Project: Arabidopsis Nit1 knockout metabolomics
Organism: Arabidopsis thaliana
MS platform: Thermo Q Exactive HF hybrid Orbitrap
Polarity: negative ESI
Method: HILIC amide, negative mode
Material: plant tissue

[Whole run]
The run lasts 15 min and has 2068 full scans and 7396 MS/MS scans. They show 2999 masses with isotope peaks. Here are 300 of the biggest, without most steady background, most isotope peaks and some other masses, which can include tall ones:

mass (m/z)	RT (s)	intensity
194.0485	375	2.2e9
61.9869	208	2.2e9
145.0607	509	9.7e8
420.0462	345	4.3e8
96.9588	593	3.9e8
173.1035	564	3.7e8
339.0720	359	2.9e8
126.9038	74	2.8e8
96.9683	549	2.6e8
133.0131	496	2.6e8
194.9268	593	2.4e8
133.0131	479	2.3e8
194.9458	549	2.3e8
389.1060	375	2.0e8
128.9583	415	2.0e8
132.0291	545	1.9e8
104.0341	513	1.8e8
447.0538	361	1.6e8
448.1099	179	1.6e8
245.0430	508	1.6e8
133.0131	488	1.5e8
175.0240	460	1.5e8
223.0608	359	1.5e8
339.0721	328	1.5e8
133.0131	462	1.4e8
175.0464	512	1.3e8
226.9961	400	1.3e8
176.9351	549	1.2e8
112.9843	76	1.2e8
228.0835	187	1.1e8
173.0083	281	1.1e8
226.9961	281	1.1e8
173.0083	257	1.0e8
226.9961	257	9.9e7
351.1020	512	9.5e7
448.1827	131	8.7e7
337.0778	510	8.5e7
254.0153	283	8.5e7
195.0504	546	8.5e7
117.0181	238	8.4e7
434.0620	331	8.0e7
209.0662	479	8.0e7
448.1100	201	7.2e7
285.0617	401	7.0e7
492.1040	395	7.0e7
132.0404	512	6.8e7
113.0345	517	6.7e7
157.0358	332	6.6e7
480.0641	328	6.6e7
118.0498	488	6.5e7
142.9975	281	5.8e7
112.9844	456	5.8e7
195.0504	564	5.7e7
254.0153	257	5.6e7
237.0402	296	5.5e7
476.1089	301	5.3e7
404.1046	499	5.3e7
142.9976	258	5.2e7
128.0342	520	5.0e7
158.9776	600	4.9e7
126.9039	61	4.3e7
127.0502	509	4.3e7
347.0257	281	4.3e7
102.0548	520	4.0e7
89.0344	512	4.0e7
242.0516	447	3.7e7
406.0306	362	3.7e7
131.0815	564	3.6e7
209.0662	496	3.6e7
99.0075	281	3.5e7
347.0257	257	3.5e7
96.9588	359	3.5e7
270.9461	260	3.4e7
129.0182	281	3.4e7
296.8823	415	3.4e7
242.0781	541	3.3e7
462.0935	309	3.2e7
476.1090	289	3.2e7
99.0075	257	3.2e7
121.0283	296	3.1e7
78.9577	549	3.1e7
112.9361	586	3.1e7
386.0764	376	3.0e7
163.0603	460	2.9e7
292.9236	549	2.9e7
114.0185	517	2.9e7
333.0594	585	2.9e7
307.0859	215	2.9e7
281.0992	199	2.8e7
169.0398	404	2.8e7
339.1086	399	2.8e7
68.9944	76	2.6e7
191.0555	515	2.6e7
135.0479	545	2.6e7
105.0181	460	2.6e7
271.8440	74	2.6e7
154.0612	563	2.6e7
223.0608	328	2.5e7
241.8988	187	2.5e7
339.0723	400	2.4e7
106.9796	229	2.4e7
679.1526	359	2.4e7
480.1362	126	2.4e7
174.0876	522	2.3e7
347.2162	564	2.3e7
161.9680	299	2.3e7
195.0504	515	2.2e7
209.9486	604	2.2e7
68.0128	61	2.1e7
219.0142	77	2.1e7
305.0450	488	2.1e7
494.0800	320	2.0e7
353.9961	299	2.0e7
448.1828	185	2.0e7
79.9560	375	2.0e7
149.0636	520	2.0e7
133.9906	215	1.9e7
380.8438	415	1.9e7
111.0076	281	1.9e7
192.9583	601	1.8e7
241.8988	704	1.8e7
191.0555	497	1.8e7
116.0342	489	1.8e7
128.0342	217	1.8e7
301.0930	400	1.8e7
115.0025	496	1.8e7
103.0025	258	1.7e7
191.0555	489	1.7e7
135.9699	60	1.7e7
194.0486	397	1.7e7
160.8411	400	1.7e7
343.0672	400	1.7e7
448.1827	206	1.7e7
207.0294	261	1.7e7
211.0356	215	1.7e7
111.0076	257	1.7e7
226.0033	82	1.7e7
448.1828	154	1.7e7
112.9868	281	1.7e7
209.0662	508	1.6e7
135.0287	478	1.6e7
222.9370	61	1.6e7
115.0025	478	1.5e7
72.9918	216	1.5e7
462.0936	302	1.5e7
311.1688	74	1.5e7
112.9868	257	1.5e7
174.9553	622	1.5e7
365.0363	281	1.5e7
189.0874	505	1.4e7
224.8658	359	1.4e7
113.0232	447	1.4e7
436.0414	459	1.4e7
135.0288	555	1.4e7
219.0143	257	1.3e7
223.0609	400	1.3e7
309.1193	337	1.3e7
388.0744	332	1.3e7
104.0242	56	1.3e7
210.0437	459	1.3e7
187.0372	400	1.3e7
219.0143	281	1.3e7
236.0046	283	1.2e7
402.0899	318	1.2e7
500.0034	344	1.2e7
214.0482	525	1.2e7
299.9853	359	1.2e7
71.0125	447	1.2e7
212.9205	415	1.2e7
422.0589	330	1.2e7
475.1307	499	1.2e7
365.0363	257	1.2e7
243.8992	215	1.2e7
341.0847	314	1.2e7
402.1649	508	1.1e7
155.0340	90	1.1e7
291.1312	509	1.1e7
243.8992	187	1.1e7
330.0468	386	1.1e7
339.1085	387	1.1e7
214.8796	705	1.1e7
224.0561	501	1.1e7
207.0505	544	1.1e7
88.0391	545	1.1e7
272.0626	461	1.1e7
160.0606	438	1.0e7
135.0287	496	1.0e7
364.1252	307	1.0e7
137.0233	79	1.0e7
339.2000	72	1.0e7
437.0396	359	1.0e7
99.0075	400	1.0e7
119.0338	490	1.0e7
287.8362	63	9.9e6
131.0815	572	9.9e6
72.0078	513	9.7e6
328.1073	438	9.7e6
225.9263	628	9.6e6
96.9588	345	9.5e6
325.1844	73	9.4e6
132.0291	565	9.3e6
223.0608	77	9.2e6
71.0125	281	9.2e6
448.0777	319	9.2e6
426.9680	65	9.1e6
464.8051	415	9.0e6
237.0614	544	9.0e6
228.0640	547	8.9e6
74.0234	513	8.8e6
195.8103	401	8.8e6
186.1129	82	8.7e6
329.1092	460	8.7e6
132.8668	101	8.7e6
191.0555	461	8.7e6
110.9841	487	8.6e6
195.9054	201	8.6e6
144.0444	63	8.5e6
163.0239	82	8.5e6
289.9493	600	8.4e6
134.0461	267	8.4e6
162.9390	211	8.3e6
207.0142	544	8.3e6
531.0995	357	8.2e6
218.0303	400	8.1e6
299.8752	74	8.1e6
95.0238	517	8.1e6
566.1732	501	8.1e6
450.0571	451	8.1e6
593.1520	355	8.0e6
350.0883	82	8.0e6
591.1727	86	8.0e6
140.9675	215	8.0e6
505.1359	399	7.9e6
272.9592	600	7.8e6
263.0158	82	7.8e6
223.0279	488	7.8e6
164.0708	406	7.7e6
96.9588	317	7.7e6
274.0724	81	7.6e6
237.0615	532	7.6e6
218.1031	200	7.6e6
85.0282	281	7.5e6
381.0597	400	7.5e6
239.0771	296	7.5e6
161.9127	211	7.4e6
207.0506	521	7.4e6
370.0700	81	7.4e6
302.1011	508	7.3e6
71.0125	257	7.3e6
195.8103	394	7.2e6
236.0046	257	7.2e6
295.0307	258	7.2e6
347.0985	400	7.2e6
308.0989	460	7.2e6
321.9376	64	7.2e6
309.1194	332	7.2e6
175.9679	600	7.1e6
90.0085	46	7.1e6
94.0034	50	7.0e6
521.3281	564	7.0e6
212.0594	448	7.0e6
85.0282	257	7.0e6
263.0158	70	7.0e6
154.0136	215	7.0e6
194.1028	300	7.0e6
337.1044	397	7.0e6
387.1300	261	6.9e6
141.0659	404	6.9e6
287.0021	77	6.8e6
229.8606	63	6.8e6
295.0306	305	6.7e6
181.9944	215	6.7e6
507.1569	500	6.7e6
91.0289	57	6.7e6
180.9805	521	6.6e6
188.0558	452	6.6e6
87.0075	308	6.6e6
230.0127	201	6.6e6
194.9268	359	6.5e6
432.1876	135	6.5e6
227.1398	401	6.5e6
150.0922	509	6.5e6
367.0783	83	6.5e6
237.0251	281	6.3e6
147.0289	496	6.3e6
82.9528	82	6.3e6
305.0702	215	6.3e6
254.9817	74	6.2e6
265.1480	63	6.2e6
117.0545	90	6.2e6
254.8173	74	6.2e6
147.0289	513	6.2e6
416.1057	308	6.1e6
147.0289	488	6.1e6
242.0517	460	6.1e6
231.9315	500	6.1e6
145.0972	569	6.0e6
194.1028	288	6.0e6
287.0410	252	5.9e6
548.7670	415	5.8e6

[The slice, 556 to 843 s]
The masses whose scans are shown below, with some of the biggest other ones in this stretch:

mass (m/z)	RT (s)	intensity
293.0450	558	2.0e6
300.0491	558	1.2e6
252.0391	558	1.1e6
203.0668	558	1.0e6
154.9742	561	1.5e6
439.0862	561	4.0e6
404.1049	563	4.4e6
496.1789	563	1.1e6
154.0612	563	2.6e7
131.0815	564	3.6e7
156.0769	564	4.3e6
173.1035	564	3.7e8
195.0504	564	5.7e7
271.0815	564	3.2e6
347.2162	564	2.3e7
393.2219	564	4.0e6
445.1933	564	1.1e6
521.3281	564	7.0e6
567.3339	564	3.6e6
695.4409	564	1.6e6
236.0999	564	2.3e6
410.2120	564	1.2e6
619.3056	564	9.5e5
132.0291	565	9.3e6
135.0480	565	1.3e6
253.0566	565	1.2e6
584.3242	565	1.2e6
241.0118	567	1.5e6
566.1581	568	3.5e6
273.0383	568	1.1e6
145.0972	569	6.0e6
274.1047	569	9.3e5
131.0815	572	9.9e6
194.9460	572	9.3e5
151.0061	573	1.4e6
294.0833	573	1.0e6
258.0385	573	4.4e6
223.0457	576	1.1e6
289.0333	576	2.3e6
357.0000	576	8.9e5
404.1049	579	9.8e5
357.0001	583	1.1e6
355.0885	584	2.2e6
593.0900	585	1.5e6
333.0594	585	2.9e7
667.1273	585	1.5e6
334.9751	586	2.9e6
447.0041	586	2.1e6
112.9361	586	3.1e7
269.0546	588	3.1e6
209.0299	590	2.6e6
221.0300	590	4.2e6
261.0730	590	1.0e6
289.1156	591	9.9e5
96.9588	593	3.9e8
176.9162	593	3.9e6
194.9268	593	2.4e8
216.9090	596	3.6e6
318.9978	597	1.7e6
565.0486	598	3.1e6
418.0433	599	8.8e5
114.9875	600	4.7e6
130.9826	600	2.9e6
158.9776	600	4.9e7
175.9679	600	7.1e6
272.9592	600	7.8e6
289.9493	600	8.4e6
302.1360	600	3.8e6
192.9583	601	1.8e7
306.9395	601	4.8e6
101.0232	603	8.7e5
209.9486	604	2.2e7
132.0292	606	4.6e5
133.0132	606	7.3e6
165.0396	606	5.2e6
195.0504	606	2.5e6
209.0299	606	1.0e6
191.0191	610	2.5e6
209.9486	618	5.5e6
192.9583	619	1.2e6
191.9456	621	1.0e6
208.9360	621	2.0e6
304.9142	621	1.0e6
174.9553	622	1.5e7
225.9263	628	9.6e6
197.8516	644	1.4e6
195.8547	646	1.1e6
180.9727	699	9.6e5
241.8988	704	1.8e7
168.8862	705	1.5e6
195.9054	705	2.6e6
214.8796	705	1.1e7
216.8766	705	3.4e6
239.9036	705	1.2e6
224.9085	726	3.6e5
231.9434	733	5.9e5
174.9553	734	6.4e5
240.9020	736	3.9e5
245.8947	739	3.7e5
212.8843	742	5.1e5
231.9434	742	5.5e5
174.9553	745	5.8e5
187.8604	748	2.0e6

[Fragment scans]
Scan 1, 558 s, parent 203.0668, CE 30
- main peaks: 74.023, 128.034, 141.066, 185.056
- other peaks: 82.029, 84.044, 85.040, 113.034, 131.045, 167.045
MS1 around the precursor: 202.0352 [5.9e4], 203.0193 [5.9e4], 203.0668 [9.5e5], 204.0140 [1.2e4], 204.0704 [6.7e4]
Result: Level 2: Glutamylglycine | C7H12N2O5 | [M-H]- | C(NC(=O)CCC(N)C(=O)O)C(=O)O.
Assigned peaks:
185.056 = C7H9N2O4- (H2O lost)
167.045 = C7H7N2O3- (2 H2O lost)
141.066 = C6H9N2O2- (CH2O3 lost)
128.034 = C5H6NO3- (C2H5NO2 lost)
85.040 = C3H5N2O-
82.029 = C4H4NO-
74.023 = C2H4NO2- glycinate

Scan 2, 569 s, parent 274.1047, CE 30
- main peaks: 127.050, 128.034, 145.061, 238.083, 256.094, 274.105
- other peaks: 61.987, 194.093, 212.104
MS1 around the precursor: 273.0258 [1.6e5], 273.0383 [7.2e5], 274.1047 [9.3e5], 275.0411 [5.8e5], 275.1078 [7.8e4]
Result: [M-H]-, C10H17N3O6, NC(=O)CCC(NC(=O)CCC(N)C(=O)O)C(=O)O, gamma-Glutamylglutamine [level 2] Alternative with the same formula: Glu-Gln (NC(=O)CCC(NC(=O)C(N)CCC(=O)O)C(=O)O).
Assigned peaks:
274.105 = C10H16N3O6- (precursor)
194.093 = C9H12N3O2- (CH4O4 lost)
145.061 = C5H9N2O3-
128.034 = C5H6NO3-
127.050 = C5H7N2O2-

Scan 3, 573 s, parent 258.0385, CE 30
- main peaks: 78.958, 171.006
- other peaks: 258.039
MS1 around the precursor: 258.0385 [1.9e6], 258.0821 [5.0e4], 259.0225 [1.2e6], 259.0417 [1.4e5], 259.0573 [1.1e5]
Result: Ion formula C6H13NO8P-; adduct and structure open. Confidence 1.00. Likely class: Glycerophospholipids.
Assigned peaks:
258.039 = C6H13NO8P- (precursor)
171.006 = C3H8O6P- (C3H5NO2 lost)
78.958 = O3P-

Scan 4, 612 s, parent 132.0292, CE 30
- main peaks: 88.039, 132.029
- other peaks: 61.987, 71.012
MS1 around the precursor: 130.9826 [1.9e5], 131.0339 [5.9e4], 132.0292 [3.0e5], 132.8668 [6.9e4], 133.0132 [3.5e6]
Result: Ion formula C4H6NO4-; adduct and structure open. Confidence 0.92.
Assigned peaks:
132.029 = C4H6NO4- (precursor)
88.039 = C3H6NO2- (CO2 lost)
71.012 = C3H3O2- (CH3NO2 lost)

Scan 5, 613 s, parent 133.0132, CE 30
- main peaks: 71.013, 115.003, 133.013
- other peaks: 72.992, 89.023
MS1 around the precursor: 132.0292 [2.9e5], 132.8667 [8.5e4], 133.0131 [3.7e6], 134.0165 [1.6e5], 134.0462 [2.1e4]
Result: Ion formula C4H5O5-; adduct and structure open. Confidence 0.92.
Assigned peaks:
133.013 = C4H5O5- (precursor)
115.003 = C4H3O4- (H2O lost)
89.023 = C3H5O3- (CO2 lost)
72.992 = C2HO3- (C2H4O2 lost)
71.013 = C3H3O2- (CH2O3 lost)

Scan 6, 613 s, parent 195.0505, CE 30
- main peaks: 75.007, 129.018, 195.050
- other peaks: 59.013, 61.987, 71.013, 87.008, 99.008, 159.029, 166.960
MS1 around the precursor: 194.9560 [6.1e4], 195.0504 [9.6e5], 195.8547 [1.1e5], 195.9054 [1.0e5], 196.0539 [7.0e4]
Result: Tentative: Gluconic acid (C6H12O7, [M-H]-), O=C(O)C(O)C(O)C(O)C(O)CO, or a close isomer.
Assigned peaks:
195.050 = C6H11O7- (precursor)
159.029 = C6H7O5- (2 H2O lost)
129.018 = C5H5O4-
99.008 = C4H3O3-
87.008 = C3H3O3-
75.007 = C2H3O3-
71.013 = C3H3O2-
59.013 = C2H3O2-

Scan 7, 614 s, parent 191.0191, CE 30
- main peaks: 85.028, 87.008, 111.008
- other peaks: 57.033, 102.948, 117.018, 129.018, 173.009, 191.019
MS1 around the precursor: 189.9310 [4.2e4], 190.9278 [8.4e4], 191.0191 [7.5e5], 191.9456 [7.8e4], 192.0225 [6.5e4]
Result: [M-H]-, C6H8O7, O=C(O)CC(O)(CC(=O)O)C(=O)O, Citric acid [level 2].
Assigned peaks:
191.019 = C6H7O7- (precursor)
173.009 = C6H5O6- (H2O lost)
129.018 = C5H5O4- (CH2O3 lost)
111.008 = C5H3O3- (CH4O4 lost)
87.008 = C3H3O3-
85.028 = C4H5O2-
57.033 = C3H5O-

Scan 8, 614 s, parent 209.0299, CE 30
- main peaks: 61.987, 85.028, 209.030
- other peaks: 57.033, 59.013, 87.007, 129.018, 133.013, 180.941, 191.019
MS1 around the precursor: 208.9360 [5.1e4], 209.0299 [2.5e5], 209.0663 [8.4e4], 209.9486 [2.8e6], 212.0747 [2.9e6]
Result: [M-H]- of Mucic acid (C6H10O8); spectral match. O=C(O)C(O)C(O)C(O)C(O)C(=O)O. Belongs to Organic oxygen compounds / Organooxygen compounds.
Assigned peaks:
209.030 = C6H9O8- (precursor)
191.019 = C6H7O7- (H2O lost)
133.013 = C4H5O5- (piece *C(O)C(O)C(O)C(=O)O)
129.018 = C5H5O4- (CH4O4 lost)
87.007 = C3H3O3-
85.028 = C4H5O2-
59.013 = C2H3O2- acetate or sugar cross-ring ion
57.033 = C3H5O-

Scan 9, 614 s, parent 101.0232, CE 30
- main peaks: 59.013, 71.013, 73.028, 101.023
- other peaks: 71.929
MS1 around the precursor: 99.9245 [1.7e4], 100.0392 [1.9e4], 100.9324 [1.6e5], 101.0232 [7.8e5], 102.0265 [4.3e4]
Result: Ion formula C4H5O3-; adduct and structure open. Confidence 0.91.
Assigned peaks:
101.023 = C4H5O3- (precursor)
73.028 = C3H5O2- (CO lost)
71.013 = C3H3O2- (CH2O lost)
59.013 = C2H3O2- (C2H2O lost)

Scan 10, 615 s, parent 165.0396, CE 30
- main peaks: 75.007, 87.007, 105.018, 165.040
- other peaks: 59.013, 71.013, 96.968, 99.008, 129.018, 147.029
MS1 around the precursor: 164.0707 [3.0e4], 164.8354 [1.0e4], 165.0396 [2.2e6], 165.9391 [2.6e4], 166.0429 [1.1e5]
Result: Ion formula C5H9O6-; adduct and structure open. Confidence 1.00.
Assigned peaks:
165.040 = C5H9O6- (precursor)
147.029 = C5H7O5- (H2O lost)
129.018 = C5H5O4- (2 H2O lost)
105.018 = C3H5O4- (C2H4O2 lost)
99.008 = C4H3O3-
87.007 = C3H3O3- (C2H6O3 lost)
75.007 = C2H3O3- (C3H6O3 lost)
71.013 = C3H3O2- (C2H6O4 lost)
59.013 = C2H3O2-

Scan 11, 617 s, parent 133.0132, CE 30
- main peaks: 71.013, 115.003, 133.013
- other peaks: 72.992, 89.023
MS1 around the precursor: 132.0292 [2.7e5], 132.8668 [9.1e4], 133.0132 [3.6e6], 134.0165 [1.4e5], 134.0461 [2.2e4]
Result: Ion formula C4H5O5-; adduct and structure open. Confidence 0.92.
Assigned peaks:
133.013 = C4H5O5- (precursor)
115.003 = C4H3O4- (H2O lost)
89.023 = C3H5O3- (CO2 lost)
72.992 = C2HO3- (C2H4O2 lost)
71.013 = C3H3O2- (CH2O3 lost)

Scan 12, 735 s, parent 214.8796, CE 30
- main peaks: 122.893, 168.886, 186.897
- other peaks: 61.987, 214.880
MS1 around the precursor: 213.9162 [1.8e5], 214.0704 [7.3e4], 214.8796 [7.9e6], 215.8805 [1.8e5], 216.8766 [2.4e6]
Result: Likely inorganic or metal-containing ion. Confidence 0.80.

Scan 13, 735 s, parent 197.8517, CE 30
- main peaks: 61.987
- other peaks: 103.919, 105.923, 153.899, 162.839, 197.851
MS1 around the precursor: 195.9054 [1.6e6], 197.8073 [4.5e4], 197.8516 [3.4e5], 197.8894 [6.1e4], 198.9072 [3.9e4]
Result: Likely inorganic or metal-containing ion. Confidence 0.80.

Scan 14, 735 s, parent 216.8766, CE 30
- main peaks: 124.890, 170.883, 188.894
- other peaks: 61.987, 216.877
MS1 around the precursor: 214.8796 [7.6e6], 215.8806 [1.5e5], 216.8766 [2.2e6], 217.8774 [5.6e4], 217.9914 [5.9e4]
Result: Likely inorganic or metal-containing ion. Confidence 0.80.

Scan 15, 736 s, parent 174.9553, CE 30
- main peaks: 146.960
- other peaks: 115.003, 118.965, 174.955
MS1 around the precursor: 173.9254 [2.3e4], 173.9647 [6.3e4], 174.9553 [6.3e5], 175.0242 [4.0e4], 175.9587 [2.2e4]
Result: Likely inorganic or metal-containing ion. Confidence 0.80.

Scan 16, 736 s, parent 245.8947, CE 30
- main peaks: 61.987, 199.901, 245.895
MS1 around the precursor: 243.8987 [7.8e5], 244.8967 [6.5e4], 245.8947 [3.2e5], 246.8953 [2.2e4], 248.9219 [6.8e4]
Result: Likely inorganic or metal-containing ion. A better scan would help confirm this. Confidence 0.78.

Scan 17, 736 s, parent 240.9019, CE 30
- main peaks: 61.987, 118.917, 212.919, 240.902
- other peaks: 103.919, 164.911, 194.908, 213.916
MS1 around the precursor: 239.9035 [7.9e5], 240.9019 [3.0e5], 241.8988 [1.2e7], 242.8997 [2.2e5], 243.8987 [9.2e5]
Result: Likely inorganic or metal-containing ion. Confidence 0.80.

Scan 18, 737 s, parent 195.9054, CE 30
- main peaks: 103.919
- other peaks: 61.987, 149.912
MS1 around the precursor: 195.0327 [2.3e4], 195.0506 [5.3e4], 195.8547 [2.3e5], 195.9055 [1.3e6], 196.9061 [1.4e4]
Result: Likely inorganic or metal-containing ion. Confidence 0.80.

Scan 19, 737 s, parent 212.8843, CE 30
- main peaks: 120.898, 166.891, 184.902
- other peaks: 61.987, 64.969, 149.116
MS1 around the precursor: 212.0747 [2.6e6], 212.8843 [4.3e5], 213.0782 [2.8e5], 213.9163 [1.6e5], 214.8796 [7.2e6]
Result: Likely inorganic or metal-containing ion. Confidence 0.80.

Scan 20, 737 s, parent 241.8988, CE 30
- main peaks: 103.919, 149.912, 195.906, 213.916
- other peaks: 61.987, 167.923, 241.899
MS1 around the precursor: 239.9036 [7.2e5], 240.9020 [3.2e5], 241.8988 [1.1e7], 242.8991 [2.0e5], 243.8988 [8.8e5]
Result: Likely inorganic or metal-containing ion. Confidence 0.80.

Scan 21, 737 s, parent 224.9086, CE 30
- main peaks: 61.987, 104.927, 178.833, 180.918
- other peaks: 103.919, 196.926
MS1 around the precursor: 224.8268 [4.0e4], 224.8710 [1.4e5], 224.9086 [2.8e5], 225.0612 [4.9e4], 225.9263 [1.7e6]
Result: Likely inorganic or metal-containing ion. Confidence 0.80.

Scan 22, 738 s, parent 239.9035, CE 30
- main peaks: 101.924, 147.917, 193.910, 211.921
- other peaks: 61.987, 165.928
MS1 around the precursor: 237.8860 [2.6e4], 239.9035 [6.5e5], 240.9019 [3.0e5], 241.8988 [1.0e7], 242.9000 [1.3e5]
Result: Likely inorganic or metal-containing ion. Confidence 0.80.

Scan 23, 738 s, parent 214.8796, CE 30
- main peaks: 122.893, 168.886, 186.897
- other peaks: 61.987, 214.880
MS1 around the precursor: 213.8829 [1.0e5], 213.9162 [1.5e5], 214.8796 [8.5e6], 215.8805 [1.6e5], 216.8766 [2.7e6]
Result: Likely inorganic or metal-containing ion. Confidence 0.80.

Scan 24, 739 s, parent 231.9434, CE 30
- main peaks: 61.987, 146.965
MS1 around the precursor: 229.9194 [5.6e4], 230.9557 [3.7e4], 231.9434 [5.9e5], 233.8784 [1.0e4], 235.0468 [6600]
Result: Likely inorganic or metal-containing ion. Confidence 0.80.

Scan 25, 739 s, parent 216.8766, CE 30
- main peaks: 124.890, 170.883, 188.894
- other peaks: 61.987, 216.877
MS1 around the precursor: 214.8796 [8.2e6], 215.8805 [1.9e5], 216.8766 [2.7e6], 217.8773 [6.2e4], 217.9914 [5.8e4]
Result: Likely inorganic or metal-containing ion. Confidence 0.80.

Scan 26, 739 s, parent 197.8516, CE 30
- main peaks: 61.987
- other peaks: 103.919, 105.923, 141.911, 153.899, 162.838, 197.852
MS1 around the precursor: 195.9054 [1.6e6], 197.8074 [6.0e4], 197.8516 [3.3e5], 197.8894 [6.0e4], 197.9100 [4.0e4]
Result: Likely inorganic or metal-containing ion. Confidence 0.80.

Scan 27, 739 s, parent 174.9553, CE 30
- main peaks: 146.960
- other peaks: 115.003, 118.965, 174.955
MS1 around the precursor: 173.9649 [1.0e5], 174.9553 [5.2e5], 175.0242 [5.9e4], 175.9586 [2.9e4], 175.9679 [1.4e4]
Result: Likely inorganic or metal-containing ion. Confidence 0.80.

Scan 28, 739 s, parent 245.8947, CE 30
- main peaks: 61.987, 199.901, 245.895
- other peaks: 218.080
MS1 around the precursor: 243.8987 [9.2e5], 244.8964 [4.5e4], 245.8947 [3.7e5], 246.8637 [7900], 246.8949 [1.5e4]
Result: Likely inorganic or metal-containing ion. A better scan would help confirm this. Confidence 0.77.

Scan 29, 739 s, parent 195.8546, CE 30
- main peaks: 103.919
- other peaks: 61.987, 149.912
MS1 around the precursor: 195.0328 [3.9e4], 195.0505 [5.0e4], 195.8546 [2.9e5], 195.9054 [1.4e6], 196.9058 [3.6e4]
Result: Likely inorganic or metal-containing ion. Confidence 0.80. The spectrum may be mixed.

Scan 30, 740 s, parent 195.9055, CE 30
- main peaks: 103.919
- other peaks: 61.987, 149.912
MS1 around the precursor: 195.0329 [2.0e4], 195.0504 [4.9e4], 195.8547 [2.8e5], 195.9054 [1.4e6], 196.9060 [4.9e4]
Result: Likely inorganic or metal-containing ion. Confidence 0.80.

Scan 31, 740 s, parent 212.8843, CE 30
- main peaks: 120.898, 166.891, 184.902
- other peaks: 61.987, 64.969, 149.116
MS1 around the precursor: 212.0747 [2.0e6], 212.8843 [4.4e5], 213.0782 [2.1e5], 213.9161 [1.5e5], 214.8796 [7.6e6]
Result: Likely inorganic or metal-containing ion. Confidence 0.80.

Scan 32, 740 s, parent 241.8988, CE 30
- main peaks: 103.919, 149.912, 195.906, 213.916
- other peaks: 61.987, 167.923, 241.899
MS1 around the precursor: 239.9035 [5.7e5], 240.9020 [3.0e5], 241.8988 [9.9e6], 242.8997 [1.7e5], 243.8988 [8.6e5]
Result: Likely inorganic or metal-containing ion. Confidence 0.80.

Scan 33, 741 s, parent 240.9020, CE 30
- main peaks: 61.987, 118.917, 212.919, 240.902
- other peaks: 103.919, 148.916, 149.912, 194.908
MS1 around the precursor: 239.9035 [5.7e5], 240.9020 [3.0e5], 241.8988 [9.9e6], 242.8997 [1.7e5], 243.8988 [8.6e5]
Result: Likely inorganic or metal-containing ion. Confidence 0.80.

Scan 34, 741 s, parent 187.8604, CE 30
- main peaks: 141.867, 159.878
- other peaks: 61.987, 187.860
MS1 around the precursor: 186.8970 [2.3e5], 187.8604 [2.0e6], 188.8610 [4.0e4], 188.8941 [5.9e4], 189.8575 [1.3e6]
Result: Likely inorganic or metal-containing ion. Confidence 0.80.

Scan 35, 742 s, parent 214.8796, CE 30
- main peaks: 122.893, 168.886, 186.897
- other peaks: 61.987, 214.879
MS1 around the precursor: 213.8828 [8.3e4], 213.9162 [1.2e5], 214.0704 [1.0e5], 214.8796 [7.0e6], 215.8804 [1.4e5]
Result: Likely inorganic or metal-containing ion. Confidence 0.80.

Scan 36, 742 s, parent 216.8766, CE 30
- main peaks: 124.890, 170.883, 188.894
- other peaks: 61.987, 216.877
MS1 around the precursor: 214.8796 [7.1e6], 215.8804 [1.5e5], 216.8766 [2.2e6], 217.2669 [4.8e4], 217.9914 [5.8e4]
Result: Likely inorganic or metal-containing ion. Confidence 0.80.

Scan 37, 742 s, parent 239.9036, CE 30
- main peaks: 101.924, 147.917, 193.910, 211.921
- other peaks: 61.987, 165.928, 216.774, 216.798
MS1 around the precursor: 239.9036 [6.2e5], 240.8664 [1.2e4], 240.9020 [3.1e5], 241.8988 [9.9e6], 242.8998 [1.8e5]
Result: Likely inorganic or metal-containing ion. Confidence 0.80.

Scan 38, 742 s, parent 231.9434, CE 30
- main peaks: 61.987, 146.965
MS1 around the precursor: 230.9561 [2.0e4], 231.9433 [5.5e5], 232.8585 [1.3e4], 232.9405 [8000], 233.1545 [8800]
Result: Likely inorganic or metal-containing ion. Confidence 0.80.

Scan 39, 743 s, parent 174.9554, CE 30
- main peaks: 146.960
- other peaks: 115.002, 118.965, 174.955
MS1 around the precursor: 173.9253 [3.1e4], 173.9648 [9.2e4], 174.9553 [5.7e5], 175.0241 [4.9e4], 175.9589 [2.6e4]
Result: Likely inorganic or metal-containing ion. Confidence 0.80.

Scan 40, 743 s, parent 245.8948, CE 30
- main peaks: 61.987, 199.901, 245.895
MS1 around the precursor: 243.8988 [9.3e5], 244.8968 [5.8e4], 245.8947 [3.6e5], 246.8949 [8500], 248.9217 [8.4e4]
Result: Likely inorganic or metal-containing ion. A better scan would help confirm this. Confidence 0.78.

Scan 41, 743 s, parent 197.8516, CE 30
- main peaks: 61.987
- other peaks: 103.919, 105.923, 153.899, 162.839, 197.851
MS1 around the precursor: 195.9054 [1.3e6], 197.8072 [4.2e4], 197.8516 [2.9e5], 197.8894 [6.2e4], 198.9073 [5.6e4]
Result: Likely inorganic or metal-containing ion. Confidence 0.80.

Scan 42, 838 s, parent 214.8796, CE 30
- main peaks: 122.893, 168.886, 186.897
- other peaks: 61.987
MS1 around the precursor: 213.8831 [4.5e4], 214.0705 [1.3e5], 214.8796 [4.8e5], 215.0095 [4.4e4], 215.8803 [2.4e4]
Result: Likely inorganic or metal-containing ion. Confidence 0.80.

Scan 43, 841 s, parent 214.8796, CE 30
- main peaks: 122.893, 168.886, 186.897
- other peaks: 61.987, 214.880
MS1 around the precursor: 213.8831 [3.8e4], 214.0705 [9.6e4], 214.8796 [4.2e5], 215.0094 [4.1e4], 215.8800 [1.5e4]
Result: Likely inorganic or metal-containing ion. Confidence 0.80.

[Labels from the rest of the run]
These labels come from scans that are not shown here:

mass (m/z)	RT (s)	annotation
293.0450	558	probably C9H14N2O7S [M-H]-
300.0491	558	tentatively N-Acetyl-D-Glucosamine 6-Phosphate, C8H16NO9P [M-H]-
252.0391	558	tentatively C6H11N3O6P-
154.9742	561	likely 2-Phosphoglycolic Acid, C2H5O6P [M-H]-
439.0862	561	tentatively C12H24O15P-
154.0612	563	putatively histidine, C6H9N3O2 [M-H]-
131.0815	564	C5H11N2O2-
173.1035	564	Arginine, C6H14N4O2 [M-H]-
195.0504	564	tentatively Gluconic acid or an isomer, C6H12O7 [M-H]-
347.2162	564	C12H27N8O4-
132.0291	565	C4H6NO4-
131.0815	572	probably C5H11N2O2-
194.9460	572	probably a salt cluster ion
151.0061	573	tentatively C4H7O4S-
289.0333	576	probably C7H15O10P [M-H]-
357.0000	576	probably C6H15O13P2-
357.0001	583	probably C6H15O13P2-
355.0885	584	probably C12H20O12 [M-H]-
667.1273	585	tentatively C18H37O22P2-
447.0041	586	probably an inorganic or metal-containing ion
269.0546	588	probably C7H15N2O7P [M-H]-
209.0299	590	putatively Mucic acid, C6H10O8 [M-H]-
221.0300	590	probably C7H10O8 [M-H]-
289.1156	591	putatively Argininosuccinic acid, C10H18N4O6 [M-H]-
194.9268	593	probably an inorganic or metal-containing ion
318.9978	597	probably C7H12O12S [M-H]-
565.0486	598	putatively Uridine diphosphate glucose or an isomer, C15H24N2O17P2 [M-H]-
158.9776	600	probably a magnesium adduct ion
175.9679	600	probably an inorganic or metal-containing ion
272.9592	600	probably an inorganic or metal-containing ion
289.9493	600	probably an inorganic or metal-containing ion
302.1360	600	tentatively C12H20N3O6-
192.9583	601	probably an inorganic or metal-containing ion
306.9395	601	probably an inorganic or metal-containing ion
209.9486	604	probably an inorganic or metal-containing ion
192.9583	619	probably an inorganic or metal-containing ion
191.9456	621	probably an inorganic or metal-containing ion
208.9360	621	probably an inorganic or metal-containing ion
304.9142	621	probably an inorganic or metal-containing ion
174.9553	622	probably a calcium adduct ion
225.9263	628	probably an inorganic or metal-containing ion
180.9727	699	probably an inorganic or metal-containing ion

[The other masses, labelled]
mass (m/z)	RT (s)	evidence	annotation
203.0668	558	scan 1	putatively Glutamylglycine, C7H12N2O5 [M-H]-
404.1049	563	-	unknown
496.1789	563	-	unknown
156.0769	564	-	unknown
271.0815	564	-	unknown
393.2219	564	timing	probably [M+HCOO]- of the molecule that gives 347.2162 (C12H28N8O4)
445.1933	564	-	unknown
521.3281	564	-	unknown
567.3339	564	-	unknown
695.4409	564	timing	probably [2M-H]- of the molecule that gives 347.2162 (C12H28N8O4)
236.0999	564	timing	probably [M+NO3]- of the molecule that gives 173.1035 (Arginine)
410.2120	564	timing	probably [M+NO3]- of the molecule that gives 347.2162 (C12H28N8O4)
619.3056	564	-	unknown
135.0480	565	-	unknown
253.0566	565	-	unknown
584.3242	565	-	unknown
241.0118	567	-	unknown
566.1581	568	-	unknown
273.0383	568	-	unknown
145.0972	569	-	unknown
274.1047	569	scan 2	putatively gamma-Glutamylglutamine or an isomer, C10H17N3O6 [M-H]-
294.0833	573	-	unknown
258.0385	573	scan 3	C6H13NO8P-
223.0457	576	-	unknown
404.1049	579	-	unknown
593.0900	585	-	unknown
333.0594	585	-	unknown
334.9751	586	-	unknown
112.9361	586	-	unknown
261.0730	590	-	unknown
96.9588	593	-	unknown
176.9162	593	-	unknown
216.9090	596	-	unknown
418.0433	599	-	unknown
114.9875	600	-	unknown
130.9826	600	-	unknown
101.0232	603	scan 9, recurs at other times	C4H5O3- (perhaps background, or a peak's tail)
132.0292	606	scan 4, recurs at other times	C4H6NO4- (perhaps background, or a peak's tail)
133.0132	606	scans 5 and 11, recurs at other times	C4H5O5- (perhaps background, or a peak's tail)
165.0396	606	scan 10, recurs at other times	C5H9O6- (perhaps background, or a peak's tail)
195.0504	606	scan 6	tentatively Gluconic acid or an isomer, C6H12O7 [M-H]-
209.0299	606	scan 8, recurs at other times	putatively Mucic acid, C6H10O8 [M-H]- (perhaps background, or a peak's tail)
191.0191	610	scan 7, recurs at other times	putatively Citric acid, C6H8O7 [M-H]- (perhaps background, or a peak's tail)
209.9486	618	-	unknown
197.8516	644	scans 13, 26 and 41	probably an inorganic or metal-containing ion
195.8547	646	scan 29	probably an inorganic or metal-containing ion
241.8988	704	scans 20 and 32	probably an inorganic or metal-containing ion
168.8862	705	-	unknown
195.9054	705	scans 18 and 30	probably an inorganic or metal-containing ion
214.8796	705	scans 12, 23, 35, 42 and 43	probably an inorganic or metal-containing ion
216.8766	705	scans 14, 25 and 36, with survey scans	probably an isotope peak of 214.8796
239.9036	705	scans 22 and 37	probably an inorganic or metal-containing ion
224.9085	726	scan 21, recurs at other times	probably an inorganic or metal-containing ion (perhaps background, or a peak's tail)
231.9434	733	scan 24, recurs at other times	probably an inorganic or metal-containing ion (perhaps background, or a peak's tail)
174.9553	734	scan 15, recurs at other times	probably an inorganic or metal-containing ion (perhaps background, or a peak's tail)
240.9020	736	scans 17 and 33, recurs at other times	probably an inorganic or metal-containing ion (perhaps background, or a peak's tail)
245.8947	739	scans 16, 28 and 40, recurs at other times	probably an inorganic or metal-containing ion (perhaps background, or a peak's tail)
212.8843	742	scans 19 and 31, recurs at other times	probably an inorganic or metal-containing ion (perhaps background, or a peak's tail)
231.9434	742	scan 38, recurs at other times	probably an inorganic or metal-containing ion (perhaps background, or a peak's tail)
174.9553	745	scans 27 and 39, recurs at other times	probably an inorganic or metal-containing ion (perhaps background, or a peak's tail)
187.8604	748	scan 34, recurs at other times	probably an inorganic or metal-containing ion (perhaps background, or a peak's tail)

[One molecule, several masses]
- At 564 s, 2 masses probably come from one molecule, Arginine (C6H14N4O2): 173.1035 [M-H]- and 236.0999 [M+NO3]-.
- At 564 s, 4 masses probably come from one molecule, C12H28N8O4: 347.2162 [M-H]-, 393.2219 [M+HCOO]-, 410.2120 [M+NO3]- and 695.4409 [2M-H]-.